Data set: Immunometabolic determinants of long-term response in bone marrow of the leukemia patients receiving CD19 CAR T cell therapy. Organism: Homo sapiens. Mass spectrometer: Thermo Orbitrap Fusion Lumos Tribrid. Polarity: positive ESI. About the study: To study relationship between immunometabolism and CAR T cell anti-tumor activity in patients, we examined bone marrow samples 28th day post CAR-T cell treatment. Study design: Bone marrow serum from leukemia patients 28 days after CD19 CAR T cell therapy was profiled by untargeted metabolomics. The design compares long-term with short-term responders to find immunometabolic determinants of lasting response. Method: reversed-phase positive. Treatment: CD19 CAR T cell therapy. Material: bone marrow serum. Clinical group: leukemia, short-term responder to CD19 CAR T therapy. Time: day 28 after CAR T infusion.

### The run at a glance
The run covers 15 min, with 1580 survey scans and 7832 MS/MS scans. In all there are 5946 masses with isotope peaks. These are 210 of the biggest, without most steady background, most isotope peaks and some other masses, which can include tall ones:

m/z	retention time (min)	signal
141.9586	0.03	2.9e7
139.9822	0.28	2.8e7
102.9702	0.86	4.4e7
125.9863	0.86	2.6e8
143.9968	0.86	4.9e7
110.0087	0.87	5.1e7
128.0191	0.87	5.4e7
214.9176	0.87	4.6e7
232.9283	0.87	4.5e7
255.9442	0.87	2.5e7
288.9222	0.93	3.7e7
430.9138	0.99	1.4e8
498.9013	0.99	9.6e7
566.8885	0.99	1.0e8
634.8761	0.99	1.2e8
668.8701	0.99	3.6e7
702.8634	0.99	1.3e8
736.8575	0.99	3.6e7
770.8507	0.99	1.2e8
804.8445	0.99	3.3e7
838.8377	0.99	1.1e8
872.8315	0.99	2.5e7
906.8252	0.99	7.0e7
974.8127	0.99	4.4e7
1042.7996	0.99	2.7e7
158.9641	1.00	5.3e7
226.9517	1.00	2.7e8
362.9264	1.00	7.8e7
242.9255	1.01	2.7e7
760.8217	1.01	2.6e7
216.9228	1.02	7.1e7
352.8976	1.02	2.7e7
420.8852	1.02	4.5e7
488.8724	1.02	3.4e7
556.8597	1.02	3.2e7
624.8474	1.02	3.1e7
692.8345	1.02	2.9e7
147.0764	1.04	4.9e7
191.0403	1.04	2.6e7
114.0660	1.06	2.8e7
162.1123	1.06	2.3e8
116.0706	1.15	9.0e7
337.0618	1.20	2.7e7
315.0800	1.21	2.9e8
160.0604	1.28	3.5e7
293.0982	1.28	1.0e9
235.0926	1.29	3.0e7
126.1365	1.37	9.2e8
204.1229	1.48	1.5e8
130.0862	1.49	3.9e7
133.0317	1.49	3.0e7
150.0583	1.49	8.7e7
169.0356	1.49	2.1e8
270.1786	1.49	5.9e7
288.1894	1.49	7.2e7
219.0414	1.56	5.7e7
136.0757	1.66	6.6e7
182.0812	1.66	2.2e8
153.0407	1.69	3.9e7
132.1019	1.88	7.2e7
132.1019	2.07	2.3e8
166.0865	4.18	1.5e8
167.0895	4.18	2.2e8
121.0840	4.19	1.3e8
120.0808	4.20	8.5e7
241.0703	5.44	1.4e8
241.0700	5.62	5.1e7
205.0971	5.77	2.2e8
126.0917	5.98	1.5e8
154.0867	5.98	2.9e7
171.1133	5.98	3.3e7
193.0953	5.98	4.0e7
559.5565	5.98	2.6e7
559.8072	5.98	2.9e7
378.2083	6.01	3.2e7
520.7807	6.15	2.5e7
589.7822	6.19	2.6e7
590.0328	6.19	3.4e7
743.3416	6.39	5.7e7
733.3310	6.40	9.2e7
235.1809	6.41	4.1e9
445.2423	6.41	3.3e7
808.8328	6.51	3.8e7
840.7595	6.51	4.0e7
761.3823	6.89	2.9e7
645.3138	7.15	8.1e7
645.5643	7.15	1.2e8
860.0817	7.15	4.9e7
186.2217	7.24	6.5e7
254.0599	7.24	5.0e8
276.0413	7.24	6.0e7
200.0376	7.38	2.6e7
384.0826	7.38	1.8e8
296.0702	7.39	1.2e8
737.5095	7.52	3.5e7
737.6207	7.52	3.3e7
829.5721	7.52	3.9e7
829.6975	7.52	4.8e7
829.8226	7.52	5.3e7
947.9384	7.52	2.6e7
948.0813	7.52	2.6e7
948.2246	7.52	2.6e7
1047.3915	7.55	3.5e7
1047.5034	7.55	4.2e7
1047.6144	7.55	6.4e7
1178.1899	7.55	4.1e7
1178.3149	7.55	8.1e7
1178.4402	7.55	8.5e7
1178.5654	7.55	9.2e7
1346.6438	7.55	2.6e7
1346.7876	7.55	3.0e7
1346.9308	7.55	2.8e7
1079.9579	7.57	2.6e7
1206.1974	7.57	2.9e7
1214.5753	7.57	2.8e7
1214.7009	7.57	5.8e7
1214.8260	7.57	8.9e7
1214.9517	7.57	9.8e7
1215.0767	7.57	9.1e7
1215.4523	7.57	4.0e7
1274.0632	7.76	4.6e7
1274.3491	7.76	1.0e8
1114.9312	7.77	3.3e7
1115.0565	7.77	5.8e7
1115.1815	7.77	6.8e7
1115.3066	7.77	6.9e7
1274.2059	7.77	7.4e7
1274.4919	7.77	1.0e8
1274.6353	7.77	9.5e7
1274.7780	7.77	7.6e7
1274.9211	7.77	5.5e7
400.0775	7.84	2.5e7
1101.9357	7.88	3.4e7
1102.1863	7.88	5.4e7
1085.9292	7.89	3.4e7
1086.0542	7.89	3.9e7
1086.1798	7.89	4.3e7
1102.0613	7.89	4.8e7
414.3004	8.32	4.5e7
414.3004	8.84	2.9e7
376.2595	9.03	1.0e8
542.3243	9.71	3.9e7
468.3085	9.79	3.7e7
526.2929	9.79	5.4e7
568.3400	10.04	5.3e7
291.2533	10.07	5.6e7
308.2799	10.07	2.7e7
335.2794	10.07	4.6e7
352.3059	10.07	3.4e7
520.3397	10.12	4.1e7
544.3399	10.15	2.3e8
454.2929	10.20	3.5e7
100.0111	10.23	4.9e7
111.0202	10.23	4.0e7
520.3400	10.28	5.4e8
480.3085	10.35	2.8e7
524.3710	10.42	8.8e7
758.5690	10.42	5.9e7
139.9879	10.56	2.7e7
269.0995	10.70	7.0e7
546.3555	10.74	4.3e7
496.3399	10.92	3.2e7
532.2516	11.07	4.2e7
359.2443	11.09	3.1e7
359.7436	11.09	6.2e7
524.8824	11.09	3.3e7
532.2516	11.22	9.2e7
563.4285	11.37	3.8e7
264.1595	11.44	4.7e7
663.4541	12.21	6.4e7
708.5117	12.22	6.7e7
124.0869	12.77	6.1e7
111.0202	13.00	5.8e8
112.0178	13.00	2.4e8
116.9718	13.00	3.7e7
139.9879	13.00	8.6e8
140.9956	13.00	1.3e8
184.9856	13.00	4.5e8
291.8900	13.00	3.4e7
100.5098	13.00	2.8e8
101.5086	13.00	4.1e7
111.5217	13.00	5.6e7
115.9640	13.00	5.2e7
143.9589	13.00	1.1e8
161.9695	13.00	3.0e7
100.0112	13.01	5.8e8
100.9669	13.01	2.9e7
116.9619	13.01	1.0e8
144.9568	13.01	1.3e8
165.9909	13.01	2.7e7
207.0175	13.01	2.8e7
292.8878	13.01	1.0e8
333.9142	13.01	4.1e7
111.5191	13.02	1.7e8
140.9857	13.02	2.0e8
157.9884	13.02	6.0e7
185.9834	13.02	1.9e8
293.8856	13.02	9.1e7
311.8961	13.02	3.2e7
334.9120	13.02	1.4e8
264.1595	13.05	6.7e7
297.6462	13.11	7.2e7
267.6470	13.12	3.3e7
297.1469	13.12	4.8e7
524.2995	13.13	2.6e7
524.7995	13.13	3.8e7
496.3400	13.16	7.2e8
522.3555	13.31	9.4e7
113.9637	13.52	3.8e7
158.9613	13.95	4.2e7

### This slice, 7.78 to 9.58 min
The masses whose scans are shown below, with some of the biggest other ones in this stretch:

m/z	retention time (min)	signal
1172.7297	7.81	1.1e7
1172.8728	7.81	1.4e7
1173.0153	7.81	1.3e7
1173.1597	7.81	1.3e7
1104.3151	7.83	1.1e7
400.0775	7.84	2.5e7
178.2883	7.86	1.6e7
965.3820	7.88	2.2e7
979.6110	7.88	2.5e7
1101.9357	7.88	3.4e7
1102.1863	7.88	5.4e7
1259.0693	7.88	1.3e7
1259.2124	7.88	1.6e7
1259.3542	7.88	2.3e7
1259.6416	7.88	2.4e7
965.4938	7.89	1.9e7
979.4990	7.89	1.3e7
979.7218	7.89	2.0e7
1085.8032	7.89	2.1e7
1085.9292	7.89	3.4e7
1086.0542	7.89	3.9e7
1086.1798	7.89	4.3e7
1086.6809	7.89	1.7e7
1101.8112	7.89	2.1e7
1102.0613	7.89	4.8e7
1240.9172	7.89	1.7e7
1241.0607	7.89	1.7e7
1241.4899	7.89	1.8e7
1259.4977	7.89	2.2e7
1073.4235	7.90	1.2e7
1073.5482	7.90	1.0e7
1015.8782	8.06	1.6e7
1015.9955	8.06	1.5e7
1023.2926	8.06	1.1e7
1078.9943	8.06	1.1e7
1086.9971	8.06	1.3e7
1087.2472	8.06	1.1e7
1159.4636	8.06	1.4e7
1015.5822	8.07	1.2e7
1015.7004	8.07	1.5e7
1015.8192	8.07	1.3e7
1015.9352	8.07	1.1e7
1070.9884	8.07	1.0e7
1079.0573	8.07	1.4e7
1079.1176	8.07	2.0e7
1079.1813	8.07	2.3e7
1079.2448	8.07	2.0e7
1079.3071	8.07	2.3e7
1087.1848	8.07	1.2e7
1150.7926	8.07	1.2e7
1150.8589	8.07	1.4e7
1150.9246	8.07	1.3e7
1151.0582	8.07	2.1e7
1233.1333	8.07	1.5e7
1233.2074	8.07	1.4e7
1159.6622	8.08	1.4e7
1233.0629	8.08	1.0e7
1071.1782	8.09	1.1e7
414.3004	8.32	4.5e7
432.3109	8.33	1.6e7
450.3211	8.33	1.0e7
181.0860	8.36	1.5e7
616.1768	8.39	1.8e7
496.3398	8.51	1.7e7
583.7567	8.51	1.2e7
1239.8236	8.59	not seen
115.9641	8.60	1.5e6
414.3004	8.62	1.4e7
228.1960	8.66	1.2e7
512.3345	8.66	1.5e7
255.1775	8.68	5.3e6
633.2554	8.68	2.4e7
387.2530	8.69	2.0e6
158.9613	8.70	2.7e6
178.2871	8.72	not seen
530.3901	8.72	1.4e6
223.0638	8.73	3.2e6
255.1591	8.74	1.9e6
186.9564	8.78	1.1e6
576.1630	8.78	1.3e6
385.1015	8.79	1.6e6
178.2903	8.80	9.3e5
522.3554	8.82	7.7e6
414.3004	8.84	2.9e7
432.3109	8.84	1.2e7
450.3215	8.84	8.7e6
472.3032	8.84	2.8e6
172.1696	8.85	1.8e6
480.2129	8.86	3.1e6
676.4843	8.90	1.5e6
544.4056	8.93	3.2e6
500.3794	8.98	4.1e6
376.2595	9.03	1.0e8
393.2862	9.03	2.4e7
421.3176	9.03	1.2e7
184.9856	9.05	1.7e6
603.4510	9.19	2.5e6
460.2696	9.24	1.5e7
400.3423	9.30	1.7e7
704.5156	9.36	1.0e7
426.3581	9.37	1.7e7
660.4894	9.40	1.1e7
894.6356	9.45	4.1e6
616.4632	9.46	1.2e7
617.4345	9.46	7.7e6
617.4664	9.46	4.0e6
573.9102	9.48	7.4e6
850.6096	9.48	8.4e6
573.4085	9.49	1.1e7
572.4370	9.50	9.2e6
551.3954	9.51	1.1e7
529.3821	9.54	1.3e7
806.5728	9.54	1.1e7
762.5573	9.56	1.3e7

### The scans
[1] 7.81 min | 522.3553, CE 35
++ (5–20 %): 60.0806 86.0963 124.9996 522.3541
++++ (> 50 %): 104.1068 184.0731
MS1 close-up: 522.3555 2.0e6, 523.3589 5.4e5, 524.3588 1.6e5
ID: Level 3: LPC 18:1 | C26H52NO7P | [M+H]+. Double-bond position and branching are not determined.
Peak formulas, by exact mass:
- m/z 60.0806 C3H10N+
- m/z 86.0963 C5H12N+
- m/z 104.1068 C5H14NO+
- m/z 124.9996 C2H6O4P+
- m/z 184.0731 C5H15NO4P+
- m/z 522.3541 precursor

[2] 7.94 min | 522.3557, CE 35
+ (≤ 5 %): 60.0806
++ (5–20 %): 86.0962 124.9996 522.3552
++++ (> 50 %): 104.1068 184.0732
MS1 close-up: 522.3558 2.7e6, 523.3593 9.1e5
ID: LPC 18:1, C26H52NO7P, [M+H]+; lysophosphatidylcholine by its class-specific fragments. Double-bond position and branching are not determined.
Peak formulas, by exact mass:
- m/z 60.0806 C3H10N+
- m/z 86.0962 C5H12N+
- m/z 104.1068 C5H14NO+
- m/z 124.9996 C2H6O4P+
- m/z 184.0732 C5H15NO4P+
- m/z 522.3552 precursor

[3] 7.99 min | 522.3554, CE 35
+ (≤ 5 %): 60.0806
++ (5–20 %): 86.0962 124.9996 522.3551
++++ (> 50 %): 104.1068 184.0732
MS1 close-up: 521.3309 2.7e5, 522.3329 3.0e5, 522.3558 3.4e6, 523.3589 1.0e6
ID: Lipid: LPC 18:1 (C26H52NO7P, [M+H]+).
Peak formulas, by exact mass:
- m/z 60.0806 C3H10N+
- m/z 86.0962 C5H12N+
- m/z 104.1068 C5H14NO+
- m/z 124.9996 C2H6O4P+
- m/z 184.0732 C5H15NO4P+
- m/z 522.3551 precursor

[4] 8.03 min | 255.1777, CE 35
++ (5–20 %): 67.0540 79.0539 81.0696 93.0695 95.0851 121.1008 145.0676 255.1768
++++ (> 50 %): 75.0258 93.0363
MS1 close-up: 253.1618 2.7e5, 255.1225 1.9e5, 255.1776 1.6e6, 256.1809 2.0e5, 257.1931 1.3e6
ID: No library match. Ranked ion formulas (unconfirmed): C15H27OS+, score 0.72. If C15H27OS+: assigned ions: 145.0676 C7H13OS+, 121.1008 C9H13+, 95.0851 C7H11+, 93.0695 C7H9+, 93.0363 C3H9OS+, 81.0696 C6H9+, 79.0539 C6H7+, 75.0258 C3H7S+, 67.0540 C5H7+.

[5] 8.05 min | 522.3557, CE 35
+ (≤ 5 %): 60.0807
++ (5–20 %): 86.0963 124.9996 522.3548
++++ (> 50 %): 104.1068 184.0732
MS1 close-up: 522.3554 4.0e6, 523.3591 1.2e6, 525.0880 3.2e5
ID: Fragments are those of a lysophosphatidylcholine. Mass fits LPC 18:1, C26H52NO7P, as [M+H]+.
Peak formulas, by exact mass:
- m/z 60.0807 C3H10N+
- m/z 86.0963 C5H12N+
- m/z 104.1068 C5H14NO+
- m/z 124.9996 C2H6O4P+
- m/z 184.0732 C5H15NO4P+
- m/z 522.3548 precursor

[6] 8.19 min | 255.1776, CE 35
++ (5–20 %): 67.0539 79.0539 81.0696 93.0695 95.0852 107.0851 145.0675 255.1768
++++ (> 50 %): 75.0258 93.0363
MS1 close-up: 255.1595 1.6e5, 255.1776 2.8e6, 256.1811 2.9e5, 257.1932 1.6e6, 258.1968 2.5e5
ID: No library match. Ranked ion formulas (unconfirmed): C15H27OS+, score 0.70. If C15H27OS+: assigned ions: 145.0675 C7H13OS+, 107.0851 C8H11+, 95.0852 C7H11+, 93.0695 C7H9+, 93.0363 C3H9OS+, 81.0696 C6H9+, 79.0539 C6H7+, 75.0258 C3H7S+, 67.0539 C5H7+.

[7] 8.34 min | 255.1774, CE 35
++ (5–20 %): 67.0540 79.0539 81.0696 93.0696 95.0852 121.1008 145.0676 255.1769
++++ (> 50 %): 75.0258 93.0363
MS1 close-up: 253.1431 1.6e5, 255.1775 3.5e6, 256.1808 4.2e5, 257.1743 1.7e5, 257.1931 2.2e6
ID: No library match. Ranked ion formulas (unconfirmed): C15H27OS+, score 0.79. If C15H27OS+: assigned product ions: 145.0676 C7H13OS+, 121.1008 C9H13+, 95.0852 C7H11+, 93.0696 C7H9+, 93.0363 C3H9OS+, 81.0696 C6H9+, 79.0539 C6H7+, 75.0258 C3H7S+, 67.0540 C5H7+.

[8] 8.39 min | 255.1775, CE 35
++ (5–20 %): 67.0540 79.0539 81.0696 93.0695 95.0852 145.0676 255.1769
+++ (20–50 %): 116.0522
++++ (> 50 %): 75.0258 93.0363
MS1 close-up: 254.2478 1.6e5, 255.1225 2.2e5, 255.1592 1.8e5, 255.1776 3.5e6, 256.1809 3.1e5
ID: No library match. Ranked ion formulas (unconfirmed): C15H27OS+, score 0.54. If C15H27OS+: assigned ions: 145.0676 C7H13OS+, 95.0852 C7H11+, 93.0695 C7H9+, 93.0363 C3H9OS+, 81.0696 C6H9+, 79.0539 C6H7+, 75.0258 C3H7S+, 67.0540 C5H7+.

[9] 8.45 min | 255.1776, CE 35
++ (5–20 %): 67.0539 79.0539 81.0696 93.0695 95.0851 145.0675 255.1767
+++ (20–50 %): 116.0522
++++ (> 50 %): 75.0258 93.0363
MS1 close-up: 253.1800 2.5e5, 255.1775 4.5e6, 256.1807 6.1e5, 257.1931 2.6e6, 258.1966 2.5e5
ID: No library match. Ranked ion formulas (unconfirmed): C15H27OS+, score 0.70. If C15H27OS+: assigned ions: 145.0675 C7H13OS+, 95.0851 C7H11+, 93.0695 C7H9+, 93.0363 C3H9OS+, 81.0696 C6H9+, 79.0539 C6H7+, 75.0258 C3H7S+, 67.0539 C5H7+.

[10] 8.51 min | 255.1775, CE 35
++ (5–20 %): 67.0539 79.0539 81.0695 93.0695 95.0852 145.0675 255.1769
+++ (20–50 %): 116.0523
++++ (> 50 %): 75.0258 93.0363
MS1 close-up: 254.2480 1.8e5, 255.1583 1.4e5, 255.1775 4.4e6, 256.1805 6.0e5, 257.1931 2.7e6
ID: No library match. Ranked ion formulas (unconfirmed): C15H27OS+, score 0.85. If C15H27OS+: assigned ions: 145.0675 C7H13OS+, 95.0852 C7H11+, 93.0695 C7H9+, 93.0363 C3H9OS+, 81.0695 C6H9+, 79.0539 C6H7+, 75.0258 C3H7S+, 67.0539 C5H7+.

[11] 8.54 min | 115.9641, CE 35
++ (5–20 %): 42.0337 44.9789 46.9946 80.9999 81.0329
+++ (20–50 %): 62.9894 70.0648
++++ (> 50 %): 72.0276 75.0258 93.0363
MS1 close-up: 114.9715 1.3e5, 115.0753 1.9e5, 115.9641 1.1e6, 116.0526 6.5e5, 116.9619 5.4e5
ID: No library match. Formula: undetermined.

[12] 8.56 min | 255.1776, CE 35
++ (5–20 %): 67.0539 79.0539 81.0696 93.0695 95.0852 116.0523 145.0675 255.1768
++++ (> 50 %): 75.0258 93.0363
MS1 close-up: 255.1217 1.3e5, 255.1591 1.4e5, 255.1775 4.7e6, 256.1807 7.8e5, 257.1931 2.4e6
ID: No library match. Ranked ion formulas (unconfirmed): C15H27OS+, score 0.89. If C15H27OS+: assigned product ions: 145.0675 C7H13OS+, 95.0852 C7H11+, 93.0695 C7H9+, 93.0363 C3H9OS+, 81.0696 C6H9+, 79.0539 C6H7+, 75.0258 C3H7S+, 67.0539 C5H7+.

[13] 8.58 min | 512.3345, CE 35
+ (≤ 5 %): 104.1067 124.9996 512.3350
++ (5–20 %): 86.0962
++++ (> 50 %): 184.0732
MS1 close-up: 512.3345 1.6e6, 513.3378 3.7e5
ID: A weak lead: LPC 16:0;O, C24H50NO8P, [M+H]+.
Peak formulas, by exact mass:
- m/z 86.0962 C5H12N+
- m/z 124.9996 C2H6O4P+
- m/z 184.0732 C5H15NO4P+
- m/z 512.3350 precursor

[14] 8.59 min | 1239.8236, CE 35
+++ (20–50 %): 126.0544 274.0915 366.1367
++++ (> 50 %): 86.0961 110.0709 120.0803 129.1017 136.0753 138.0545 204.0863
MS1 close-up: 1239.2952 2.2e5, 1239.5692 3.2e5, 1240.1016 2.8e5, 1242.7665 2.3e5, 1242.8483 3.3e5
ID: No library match. Formula: undetermined. Small ions: 138.0545 C7H8NO2+, 136.0753 C8H10NO+, 129.1017 C6H13N2O+, 126.0544 C6H8NO2+, 120.0803 C8H10N+, 110.0709 C5H8N3+, 86.0961 C5H12N+.

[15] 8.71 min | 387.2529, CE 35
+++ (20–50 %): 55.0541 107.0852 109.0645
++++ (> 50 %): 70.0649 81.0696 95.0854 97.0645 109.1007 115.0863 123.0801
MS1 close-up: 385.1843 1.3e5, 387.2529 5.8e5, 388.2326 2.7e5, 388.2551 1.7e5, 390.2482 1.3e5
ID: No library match. Formula: undetermined. Small ions: 123.0801 C8H11O+, 115.0863 C5H11N2O+, 109.1007 C8H13+, 109.0645 C7H9O+, 107.0852 C8H11+, 97.0645 C6H9O+, 95.0854 C7H11+, 81.0696 C6H9+, 70.0649 C4H8N+, 55.0541 C4H7+.

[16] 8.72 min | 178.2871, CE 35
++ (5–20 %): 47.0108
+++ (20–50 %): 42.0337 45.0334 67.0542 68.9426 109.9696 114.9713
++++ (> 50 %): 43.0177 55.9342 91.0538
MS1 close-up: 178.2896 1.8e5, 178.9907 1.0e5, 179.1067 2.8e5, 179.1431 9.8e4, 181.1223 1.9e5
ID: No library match. Formula: undetermined.

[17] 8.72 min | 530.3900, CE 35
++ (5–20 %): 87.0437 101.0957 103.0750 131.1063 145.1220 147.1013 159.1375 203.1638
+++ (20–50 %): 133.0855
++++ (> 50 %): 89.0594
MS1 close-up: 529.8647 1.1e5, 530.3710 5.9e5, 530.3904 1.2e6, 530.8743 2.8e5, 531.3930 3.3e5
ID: C25H56NO10+; most likely C25H52O10 as [M+NH4]+. No structure assigned.
Peak formulas, by exact mass:
- m/z 87.0437 C4H7O2+
- m/z 89.0594 C4H9O2+
- m/z 101.0957 C6H13O+
- m/z 103.0750 C5H11O2+
- m/z 131.1063 C7H15O2+
- m/z 133.0855 C6H13O3+
- m/z 145.1220 C8H17O2+
- m/z 147.1013 C7H15O3+
- m/z 159.1375 C9H19O2+
- m/z 203.1638 C11H23O3+
Ranked candidates for C25H52O10 [M+NH4]+:
- CCCCOCCOCCOCCOCCOCCOCCOCCOCCOCCOC(C)C 0.07
- CCCCOCCOCCOCCOCCOCCOCCOCCOCCOCCOCCC (in silico) 0.03
- something else 0.90

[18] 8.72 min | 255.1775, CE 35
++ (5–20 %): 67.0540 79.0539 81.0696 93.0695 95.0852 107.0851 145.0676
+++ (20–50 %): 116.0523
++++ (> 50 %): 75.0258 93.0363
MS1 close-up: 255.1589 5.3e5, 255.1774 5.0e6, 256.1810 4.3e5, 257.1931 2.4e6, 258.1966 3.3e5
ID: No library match. Ranked ion formulas (unconfirmed): C15H27OS+, score 0.80. If C15H27OS+: fragment formulas: 145.0676 C7H13OS+, 107.0851 C8H11+, 95.0852 C7H11+, 93.0695 C7H9+, 93.0363 C3H9OS+, 81.0696 C6H9+, 79.0539 C6H7+, 75.0258 C3H7S+, 67.0540 C5H7+.

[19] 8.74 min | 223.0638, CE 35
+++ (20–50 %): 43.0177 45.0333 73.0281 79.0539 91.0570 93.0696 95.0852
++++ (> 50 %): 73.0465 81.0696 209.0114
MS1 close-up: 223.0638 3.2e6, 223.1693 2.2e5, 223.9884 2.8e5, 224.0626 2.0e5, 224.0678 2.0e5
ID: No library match. Formula: undetermined. Small ions: 95.0852 C7H11+, 93.0696 C7H9+, 81.0696 C6H9+, 79.0539 C6H7+, 73.0281 C3H5O2+, 45.0333 C2H5O+, 43.0177 C2H3O+.

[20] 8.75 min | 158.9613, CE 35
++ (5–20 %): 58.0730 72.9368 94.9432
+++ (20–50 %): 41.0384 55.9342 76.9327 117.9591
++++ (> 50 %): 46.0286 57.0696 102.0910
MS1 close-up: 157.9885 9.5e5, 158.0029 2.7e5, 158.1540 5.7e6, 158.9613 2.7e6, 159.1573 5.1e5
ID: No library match. Formula: undetermined.

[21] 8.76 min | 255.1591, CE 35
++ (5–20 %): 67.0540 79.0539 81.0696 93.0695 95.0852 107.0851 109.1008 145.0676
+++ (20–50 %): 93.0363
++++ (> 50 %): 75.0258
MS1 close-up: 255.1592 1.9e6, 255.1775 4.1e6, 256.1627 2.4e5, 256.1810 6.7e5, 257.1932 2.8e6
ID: Ion formula probably C14H23O4+. A better scan would help confirm this. Much of the strong signal is not assigned to this ion. The spectrum may be mixed.

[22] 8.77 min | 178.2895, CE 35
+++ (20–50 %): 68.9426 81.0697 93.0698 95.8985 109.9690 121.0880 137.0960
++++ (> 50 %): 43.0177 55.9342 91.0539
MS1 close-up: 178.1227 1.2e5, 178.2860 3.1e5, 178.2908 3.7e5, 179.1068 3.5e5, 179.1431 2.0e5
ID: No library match. Formula: undetermined. The spectrum may be mixed.

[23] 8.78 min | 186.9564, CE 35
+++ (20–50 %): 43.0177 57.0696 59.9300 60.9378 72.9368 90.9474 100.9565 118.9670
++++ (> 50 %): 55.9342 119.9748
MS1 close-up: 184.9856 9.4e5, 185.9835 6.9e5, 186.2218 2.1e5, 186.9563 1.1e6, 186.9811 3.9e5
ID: Likely inorganic or metal-containing ion.

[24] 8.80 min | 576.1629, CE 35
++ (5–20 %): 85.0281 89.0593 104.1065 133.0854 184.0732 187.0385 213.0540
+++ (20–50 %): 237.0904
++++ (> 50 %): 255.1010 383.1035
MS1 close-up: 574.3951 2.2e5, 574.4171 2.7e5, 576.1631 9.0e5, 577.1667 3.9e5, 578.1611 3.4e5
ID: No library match. Ranked ion formulas (unconfirmed): C27H31NO11P+, score 0.39; C32H27NNaO8+, score 0.32; C28H31ClNO10+, score 0.26. Small ions: 133.0854 C6H13O3+, 104.1065 C5H14NO+, 89.0593 C4H9O2+, 85.0281 C4H5O2+.

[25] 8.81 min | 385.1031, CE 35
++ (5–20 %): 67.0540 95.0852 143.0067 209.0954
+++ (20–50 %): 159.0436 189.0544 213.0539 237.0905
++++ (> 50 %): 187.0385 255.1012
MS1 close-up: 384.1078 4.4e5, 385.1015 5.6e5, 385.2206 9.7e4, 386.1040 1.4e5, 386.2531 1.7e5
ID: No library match. Formula: undetermined. Small ions: 95.0852 C7H11+, 67.0540 C5H7+.

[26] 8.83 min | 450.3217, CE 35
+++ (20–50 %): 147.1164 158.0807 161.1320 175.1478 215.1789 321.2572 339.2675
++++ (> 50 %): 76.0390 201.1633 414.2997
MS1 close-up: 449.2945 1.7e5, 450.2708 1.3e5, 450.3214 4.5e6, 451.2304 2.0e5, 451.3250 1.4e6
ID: Putatively Glycoursodeoxycholic acid (C26H43NO5, [M+H]+): CC(CCC(=O)NCC(=O)O)C1CCC2C3C(O)CC4CC(O)CCC4(C)C3CCC12C.
Peak formulas, by exact mass:
- m/z 76.0390 C2H6NO2+
- m/z 147.1164 C11H15+
- m/z 158.0807 C7H12NO3+ from *C(C)CCC(=O)NCC(=O)O
- m/z 161.1320 C12H17+
- m/z 175.1478 C13H19+
- m/z 201.1633 C15H21+
- m/z 215.1789 C16H23+
- m/z 321.2572 C24H33+
- m/z 339.2675 C24H35O+
- m/z 414.2997 C26H40NO3+

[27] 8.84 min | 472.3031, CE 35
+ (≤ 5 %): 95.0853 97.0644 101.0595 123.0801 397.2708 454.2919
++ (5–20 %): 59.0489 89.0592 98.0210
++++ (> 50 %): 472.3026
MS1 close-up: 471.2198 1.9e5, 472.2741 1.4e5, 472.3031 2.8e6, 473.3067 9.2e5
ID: Comes out with scan 26, and the two masses fit one molecule, C26H43NO5, as [M+H]+ there and [M+Na]+ here. The ion is then C26H43NNaO5+.
Peak formulas, by exact mass:
- m/z 59.0489 C3H7O+
- m/z 95.0853 C7H11+
- m/z 97.0644 C6H9O+
- m/z 98.0210 C2H5NNaO2+
- m/z 101.0595 C5H9O2+
- m/z 123.0801 C8H11O+
- m/z 397.2708 C24H38NaO3+
- m/z 454.2919 C26H41NNaO4+
- m/z 472.3026 precursor
Ranked candidates for C26H43NO5 [M+Na]+:
- glycodeoxycholic acid, CC(CCC(=O)NCC(=O)O)C1CCC2C3CCC4CC(O)CCC4(C)C3CC(O)C12C 0.09
- Glycohyodeoxycholic acid, CC(CCC(=O)NCC(=O)O)C1CCC2C3CC(O)C4CC(O)CCC4(C)C3CCC12C 0.04
- Glycoursodeoxycholic acid, CC(CCC(=O)NCC(=O)O)C1CCC2C3C(O)CC4CC(O)CCC4(C)C3CCC12C 0.03
- something else 0.84

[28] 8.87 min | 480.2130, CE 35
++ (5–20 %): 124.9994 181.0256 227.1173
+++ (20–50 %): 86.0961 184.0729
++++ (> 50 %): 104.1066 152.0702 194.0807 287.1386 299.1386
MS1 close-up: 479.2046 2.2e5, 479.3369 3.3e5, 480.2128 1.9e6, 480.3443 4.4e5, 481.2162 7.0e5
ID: C26H30N3O6+; most likely C26H29N3O6 as [M+H]+. No structure assigned. A better scan would help confirm this.
Peak formulas, by exact mass:
- m/z 86.0961 C5H12N+
- m/z 104.1066 C5H14NO+
- m/z 152.0702 C8H10NO2+
- m/z 194.0807 C10H12NO3+
- m/z 227.1173 C14H15N2O+
- m/z 287.1386 C16H19N2O3+
- m/z 299.1386 C17H19N2O3+
Ranked candidates for C26H29N3O6 [M+H]+:
- C=CC1=C(C)C(=O)NC1=Cc1[nH]c(Cc2[nH]c(C=O)c(C)c2CCC(=O)O)c(CCC(=O)O)c1C 0.14
- C=CC1=C(C)C(=Cc2[nH]c(Cc3[nH]c(C=O)c(C)c3CCC(=O)O)c(CCC(=O)O)c2C)NC1=O 0.13
- something else 0.73

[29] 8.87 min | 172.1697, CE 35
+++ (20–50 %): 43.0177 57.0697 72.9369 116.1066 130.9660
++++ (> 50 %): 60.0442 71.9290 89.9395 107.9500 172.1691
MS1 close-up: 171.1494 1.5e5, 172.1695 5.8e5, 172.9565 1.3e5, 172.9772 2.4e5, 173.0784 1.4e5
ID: Ion formula probably C10H22NO+.

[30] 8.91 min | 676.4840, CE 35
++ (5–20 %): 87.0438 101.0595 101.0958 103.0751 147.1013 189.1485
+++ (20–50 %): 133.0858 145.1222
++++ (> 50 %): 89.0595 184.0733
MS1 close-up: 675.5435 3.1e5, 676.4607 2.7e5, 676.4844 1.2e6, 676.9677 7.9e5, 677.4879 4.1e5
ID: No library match. Formula: undetermined. Small ions: 147.1013 C7H15O3+, 145.1222 C8H17O2+, 133.0858 C6H13O3+, 103.0751 C5H11O2+, 101.0958 C6H13O+, 101.0595 C5H9O2+, 89.0595 C4H9O2+, 87.0438 C4H7O2+.

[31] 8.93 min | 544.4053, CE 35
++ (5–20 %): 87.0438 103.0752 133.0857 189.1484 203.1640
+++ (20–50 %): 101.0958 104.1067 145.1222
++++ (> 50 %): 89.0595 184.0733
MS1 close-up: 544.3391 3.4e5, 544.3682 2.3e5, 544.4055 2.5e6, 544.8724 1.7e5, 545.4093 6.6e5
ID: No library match. Formula: undetermined. Small ions: 145.1222 C8H17O2+, 133.0857 C6H13O3+, 104.1067 C5H14NO+, 103.0752 C5H11O2+, 101.0958 C6H13O+, 89.0595 C4H9O2+, 87.0438 C4H7O2+.

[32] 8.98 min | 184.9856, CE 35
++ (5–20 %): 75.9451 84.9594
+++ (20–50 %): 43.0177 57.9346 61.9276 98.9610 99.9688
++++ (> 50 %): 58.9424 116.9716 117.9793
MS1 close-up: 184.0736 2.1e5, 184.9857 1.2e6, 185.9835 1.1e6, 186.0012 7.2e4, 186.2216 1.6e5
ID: Likely inorganic or metal-containing ion.

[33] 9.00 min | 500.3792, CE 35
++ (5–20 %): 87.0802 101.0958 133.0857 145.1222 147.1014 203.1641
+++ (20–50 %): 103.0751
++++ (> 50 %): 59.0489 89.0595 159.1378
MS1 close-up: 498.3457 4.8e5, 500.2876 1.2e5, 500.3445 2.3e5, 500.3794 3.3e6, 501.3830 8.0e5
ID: Tentatively CCCCOCCOCCOCCOCCOCCOCCOCCOCCOCCCC or a related isomer (C24H50O9, [M+NH4]+). Class: Organooxygen compounds.
Peak formulas, by exact mass:
- m/z 59.0489 C3H7O+
- m/z 87.0802 C5H11O+
- m/z 89.0595 C4H9O2+
- m/z 101.0958 C6H13O+
- m/z 103.0751 C5H11O2+
- m/z 133.0857 C6H13O3+
- m/z 145.1222 C8H17O2+
- m/z 147.1014 C7H15O3+
- m/z 159.1378 C9H19O2+
- m/z 203.1641 C11H23O3+
Ranked candidates for C24H50O9 [M+NH4]+:
- CCCCOCCOCCOCCOCCOCCOCCOCCOCCOCCCC 0.28
- CCCCOCCOCCOCC(C)OCC(C)OCC(C)OCC(C)OCCOCCO (in silico) 0.03
- something else 0.69

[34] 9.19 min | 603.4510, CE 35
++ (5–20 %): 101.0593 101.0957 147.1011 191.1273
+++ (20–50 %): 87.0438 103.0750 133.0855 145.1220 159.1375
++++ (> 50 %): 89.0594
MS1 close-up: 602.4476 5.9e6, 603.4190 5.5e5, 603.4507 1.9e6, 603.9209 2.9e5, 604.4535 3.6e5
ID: C29H64NO11+; most likely C29H60O11 as [M+NH4]+. No structure assigned. What was isolated is the M+1 isotope of that ion.

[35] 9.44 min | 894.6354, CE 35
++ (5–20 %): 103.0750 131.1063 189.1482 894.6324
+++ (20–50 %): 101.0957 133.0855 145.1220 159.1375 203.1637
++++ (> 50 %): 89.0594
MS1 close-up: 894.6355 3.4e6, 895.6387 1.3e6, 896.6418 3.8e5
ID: Ion formula probably C43H92NO17+.
Peak formulas, by exact mass:
- m/z 89.0594 C4H9O2+
- m/z 101.0957 C6H13O+
- m/z 103.0750 C5H11O2+
- m/z 131.1063 C7H15O2+
- m/z 133.0855 C6H13O3+
- m/z 145.1220 C8H17O2+
- m/z 159.1375 C9H19O2+
- m/z 189.1482 C10H21O3+
- m/z 203.1637 C11H23O3+
- m/z 894.6324 precursor

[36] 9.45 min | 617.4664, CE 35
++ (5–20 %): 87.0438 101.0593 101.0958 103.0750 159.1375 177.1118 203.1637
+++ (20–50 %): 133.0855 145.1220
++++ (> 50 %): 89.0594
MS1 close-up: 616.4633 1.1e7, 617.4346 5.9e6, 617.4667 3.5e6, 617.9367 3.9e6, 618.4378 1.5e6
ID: C30H66NO11+; most likely C30H62O11 as [M+NH4]+. No structure assigned. Class: Organooxygen compounds. What was isolated is the M+1 isotope of that ion. The spectrum may be mixed.

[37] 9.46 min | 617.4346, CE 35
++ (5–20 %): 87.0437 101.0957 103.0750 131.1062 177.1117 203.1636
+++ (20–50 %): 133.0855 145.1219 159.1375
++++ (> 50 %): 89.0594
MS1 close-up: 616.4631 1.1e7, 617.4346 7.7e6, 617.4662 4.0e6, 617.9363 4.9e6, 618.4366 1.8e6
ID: Likely multiply charged ion. This ion alone may not settle the call. The spectrum may be mixed.

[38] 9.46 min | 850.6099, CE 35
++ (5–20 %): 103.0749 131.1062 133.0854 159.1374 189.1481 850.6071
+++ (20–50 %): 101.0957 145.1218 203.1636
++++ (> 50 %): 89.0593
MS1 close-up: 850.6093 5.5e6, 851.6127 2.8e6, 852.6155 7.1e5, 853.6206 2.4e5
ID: Ion formula probably C41H88NO16+.
Peak formulas, by exact mass:
- m/z 89.0593 C4H9O2+
- m/z 101.0957 C6H13O+
- m/z 103.0749 C5H11O2+
- m/z 131.1062 C7H15O2+
- m/z 133.0854 C6H13O3+
- m/z 145.1218 C8H17O2+
- m/z 159.1374 C9H19O2+
- m/z 189.1481 C10H21O3+
- m/z 203.1636 C11H23O3+
- m/z 850.6071 precursor
Ranked candidates for C41H84O16 [M+NH4]+:
- CCCCOCCOCCOCCOCC(C)OCC(C)OCC(C)OCC(C)OCC(C)OCC(C)OCC(C)OCCOCCOCCOCCOCCO 0.19
- something else 0.81

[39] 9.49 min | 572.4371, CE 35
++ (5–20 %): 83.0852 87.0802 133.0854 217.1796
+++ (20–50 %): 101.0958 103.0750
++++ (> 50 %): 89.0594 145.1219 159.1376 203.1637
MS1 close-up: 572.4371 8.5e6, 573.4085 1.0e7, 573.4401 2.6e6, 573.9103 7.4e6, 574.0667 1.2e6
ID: C28H62NO10+; most likely C28H58O10 as [M+NH4]+. No structure assigned.
Peak formulas, by exact mass:
- m/z 83.0852 C6H11+
- m/z 87.0802 C5H11O+
- m/z 89.0594 C4H9O2+
- m/z 101.0958 C6H13O+
- m/z 103.0750 C5H11O2+
- m/z 133.0854 C6H13O3+
- m/z 145.1219 C8H17O2+
- m/z 159.1376 C9H19O2+
- m/z 203.1637 C11H23O3+
- m/z 217.1796 C12H25O3+

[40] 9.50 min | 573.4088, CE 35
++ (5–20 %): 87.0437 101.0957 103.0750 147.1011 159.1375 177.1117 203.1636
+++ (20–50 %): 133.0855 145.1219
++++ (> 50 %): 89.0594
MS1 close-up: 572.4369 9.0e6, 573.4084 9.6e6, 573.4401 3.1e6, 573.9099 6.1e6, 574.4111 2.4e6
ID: Likely multiply charged ion. This ion alone may not settle the call. The spectrum may be mixed.

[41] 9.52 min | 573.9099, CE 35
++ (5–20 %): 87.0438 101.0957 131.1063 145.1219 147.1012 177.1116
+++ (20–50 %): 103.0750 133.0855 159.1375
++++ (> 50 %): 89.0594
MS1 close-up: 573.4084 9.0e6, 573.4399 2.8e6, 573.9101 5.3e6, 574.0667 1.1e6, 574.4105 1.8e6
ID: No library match. Formula: undetermined. Small ions: 159.1375 C9H19O2+, 147.1012 C7H15O3+, 145.1219 C8H17O2+, 133.0855 C6H13O3+, 131.1063 C7H15O2+, 103.0750 C5H11O2+, 101.0957 C6H13O+, 89.0594 C4H9O2+, 87.0438 C4H7O2+. The spectrum may be mixed.

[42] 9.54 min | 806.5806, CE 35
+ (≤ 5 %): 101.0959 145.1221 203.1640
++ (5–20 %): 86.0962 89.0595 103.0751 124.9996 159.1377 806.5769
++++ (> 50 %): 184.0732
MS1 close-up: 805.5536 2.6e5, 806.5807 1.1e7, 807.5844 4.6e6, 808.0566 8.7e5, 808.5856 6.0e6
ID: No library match. Formula: undetermined. Small ions: 159.1377 C9H19O2+, 103.0751 C5H11O2+, 89.0595 C4H9O2+, 86.0962 C5H12N+.

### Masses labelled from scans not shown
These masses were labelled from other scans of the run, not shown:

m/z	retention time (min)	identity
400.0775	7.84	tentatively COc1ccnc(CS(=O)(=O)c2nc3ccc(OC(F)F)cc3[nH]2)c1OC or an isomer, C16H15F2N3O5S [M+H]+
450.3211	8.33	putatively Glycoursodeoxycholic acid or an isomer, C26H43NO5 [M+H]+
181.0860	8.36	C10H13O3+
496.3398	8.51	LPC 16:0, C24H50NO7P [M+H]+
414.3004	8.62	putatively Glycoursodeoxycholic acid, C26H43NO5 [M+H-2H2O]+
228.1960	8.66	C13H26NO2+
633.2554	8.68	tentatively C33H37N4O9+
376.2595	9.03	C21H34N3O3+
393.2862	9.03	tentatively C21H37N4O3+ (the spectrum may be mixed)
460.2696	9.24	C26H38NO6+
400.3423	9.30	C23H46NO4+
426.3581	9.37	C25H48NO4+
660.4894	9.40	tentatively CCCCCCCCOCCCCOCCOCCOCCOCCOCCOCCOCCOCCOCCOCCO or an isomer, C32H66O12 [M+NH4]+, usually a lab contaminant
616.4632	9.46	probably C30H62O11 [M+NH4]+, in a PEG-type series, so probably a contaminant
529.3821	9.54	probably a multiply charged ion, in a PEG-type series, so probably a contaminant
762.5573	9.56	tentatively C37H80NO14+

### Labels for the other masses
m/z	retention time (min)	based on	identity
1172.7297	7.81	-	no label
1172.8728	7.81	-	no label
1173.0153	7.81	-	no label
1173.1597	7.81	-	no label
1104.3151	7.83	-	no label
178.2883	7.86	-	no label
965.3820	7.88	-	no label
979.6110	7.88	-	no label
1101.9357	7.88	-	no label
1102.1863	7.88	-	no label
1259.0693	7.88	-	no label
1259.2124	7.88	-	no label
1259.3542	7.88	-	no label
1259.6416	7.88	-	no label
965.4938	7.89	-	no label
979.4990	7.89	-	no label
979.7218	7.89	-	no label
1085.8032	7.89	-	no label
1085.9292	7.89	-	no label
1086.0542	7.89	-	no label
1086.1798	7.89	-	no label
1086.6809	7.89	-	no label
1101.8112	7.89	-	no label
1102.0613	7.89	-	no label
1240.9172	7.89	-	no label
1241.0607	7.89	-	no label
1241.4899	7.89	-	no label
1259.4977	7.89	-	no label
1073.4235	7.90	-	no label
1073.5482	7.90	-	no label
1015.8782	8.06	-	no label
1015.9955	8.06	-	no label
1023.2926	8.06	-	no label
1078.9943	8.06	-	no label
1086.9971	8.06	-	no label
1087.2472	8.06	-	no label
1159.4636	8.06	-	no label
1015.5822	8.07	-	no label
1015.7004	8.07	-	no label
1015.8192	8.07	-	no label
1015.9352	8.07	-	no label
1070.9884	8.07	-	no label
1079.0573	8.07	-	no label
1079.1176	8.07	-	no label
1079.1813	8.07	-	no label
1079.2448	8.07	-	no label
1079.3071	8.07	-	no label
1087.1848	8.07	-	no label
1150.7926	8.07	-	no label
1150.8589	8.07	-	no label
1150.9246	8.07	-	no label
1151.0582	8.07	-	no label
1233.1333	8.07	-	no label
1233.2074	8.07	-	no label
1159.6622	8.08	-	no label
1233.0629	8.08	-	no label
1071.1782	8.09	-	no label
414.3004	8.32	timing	probably [M+H-2H2O]+ of the molecule that gives 450.3211 (putatively Glycoursodeoxycholic acid or an isomer)
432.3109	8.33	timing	probably [M+H-H2O]+ of the molecule that gives 450.3211 (putatively Glycoursodeoxycholic acid or an isomer)
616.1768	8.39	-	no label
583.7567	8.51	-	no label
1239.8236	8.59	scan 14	no label
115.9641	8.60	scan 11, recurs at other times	no label (perhaps background, or a peak's tail)
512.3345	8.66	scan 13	tentatively LPC 16:0;O, C24H50NO8P [M+H]+
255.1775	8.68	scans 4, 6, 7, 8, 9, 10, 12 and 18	no label
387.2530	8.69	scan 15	no label
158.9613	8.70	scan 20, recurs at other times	no label (perhaps background, or a peak's tail)
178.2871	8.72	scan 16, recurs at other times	no label (perhaps background, or a peak's tail)
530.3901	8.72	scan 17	probably C25H52O10 [M+NH4]+
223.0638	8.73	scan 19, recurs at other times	no label (perhaps background, or a peak's tail)
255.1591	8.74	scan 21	tentatively C14H23O4+ (the spectrum may be mixed)
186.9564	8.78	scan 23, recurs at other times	probably an inorganic or metal-containing ion (perhaps background, or a peak's tail)
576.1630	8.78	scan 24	no label
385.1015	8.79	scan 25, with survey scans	probably an isotope peak of 383.1045
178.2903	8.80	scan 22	no label
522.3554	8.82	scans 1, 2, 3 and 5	LPC 18:1, C26H52NO7P [M+H]+
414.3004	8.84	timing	probably [M+H-2H2O]+ of the molecule that gives 450.3215 (putatively Glycoursodeoxycholic acid)
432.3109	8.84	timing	probably [M+H-H2O]+ of the molecule that gives 450.3215 (putatively Glycoursodeoxycholic acid)
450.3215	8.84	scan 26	putatively Glycoursodeoxycholic acid, C26H43NO5 [M+H]+
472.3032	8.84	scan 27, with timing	probably [M+Na]+ of the molecule that gives 450.3215 (putatively Glycoursodeoxycholic acid)
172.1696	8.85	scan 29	tentatively C10H22NO+
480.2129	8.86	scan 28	probably C26H29N3O6 [M+H]+
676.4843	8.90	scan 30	no label
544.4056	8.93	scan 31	no label
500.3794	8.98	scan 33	tentatively CCCCOCCOCCOCCOCCOCCOCCOCCOCCOCCCC or an isomer, C24H50O9 [M+NH4]+, usually a lab contaminant
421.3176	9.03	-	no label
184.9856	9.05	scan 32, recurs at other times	probably an inorganic or metal-containing ion (perhaps background, or a peak's tail)
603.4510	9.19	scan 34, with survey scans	probably an isotope peak of 602.4476
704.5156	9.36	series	probably a PEG-type polymer or detergent, one of a series 44.026 Da apart in neutral mass
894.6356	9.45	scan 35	tentatively C43H92NO17+
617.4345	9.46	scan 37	probably a multiply charged ion, in a PEG-type series, so probably a contaminant
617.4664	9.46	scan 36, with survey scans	probably an isotope peak of 616.4632
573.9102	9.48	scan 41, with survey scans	probably an isotope peak of 573.4085
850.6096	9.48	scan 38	tentatively C41H88NO16+
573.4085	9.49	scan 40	probably a multiply charged ion, in a PEG-type series, so probably a contaminant
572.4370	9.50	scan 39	probably C28H58O10 [M+NH4]+, in a PEG-type series, so probably a contaminant
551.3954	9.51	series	probably a PEG-type polymer or detergent, one of a series 44.026 Da apart in neutral mass
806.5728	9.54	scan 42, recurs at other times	no label (perhaps background, or a peak's tail)

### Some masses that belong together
- At 8.33 min, 3 masses probably come from one molecule, putatively Glycoursodeoxycholic acid or an isomer (C26H43NO5): 450.3211 [M+H]+, 432.3109 [M+H-H2O]+ and 414.3004 [M+H-2H2O]+.
- At 8.84 min, 4 masses probably come from one molecule, putatively Glycoursodeoxycholic acid (C26H43NO5): 450.3215 [M+H]+, 472.3032 [M+Na]+, 432.3109 [M+H-H2O]+ and 414.3004 [M+H-2H2O]+.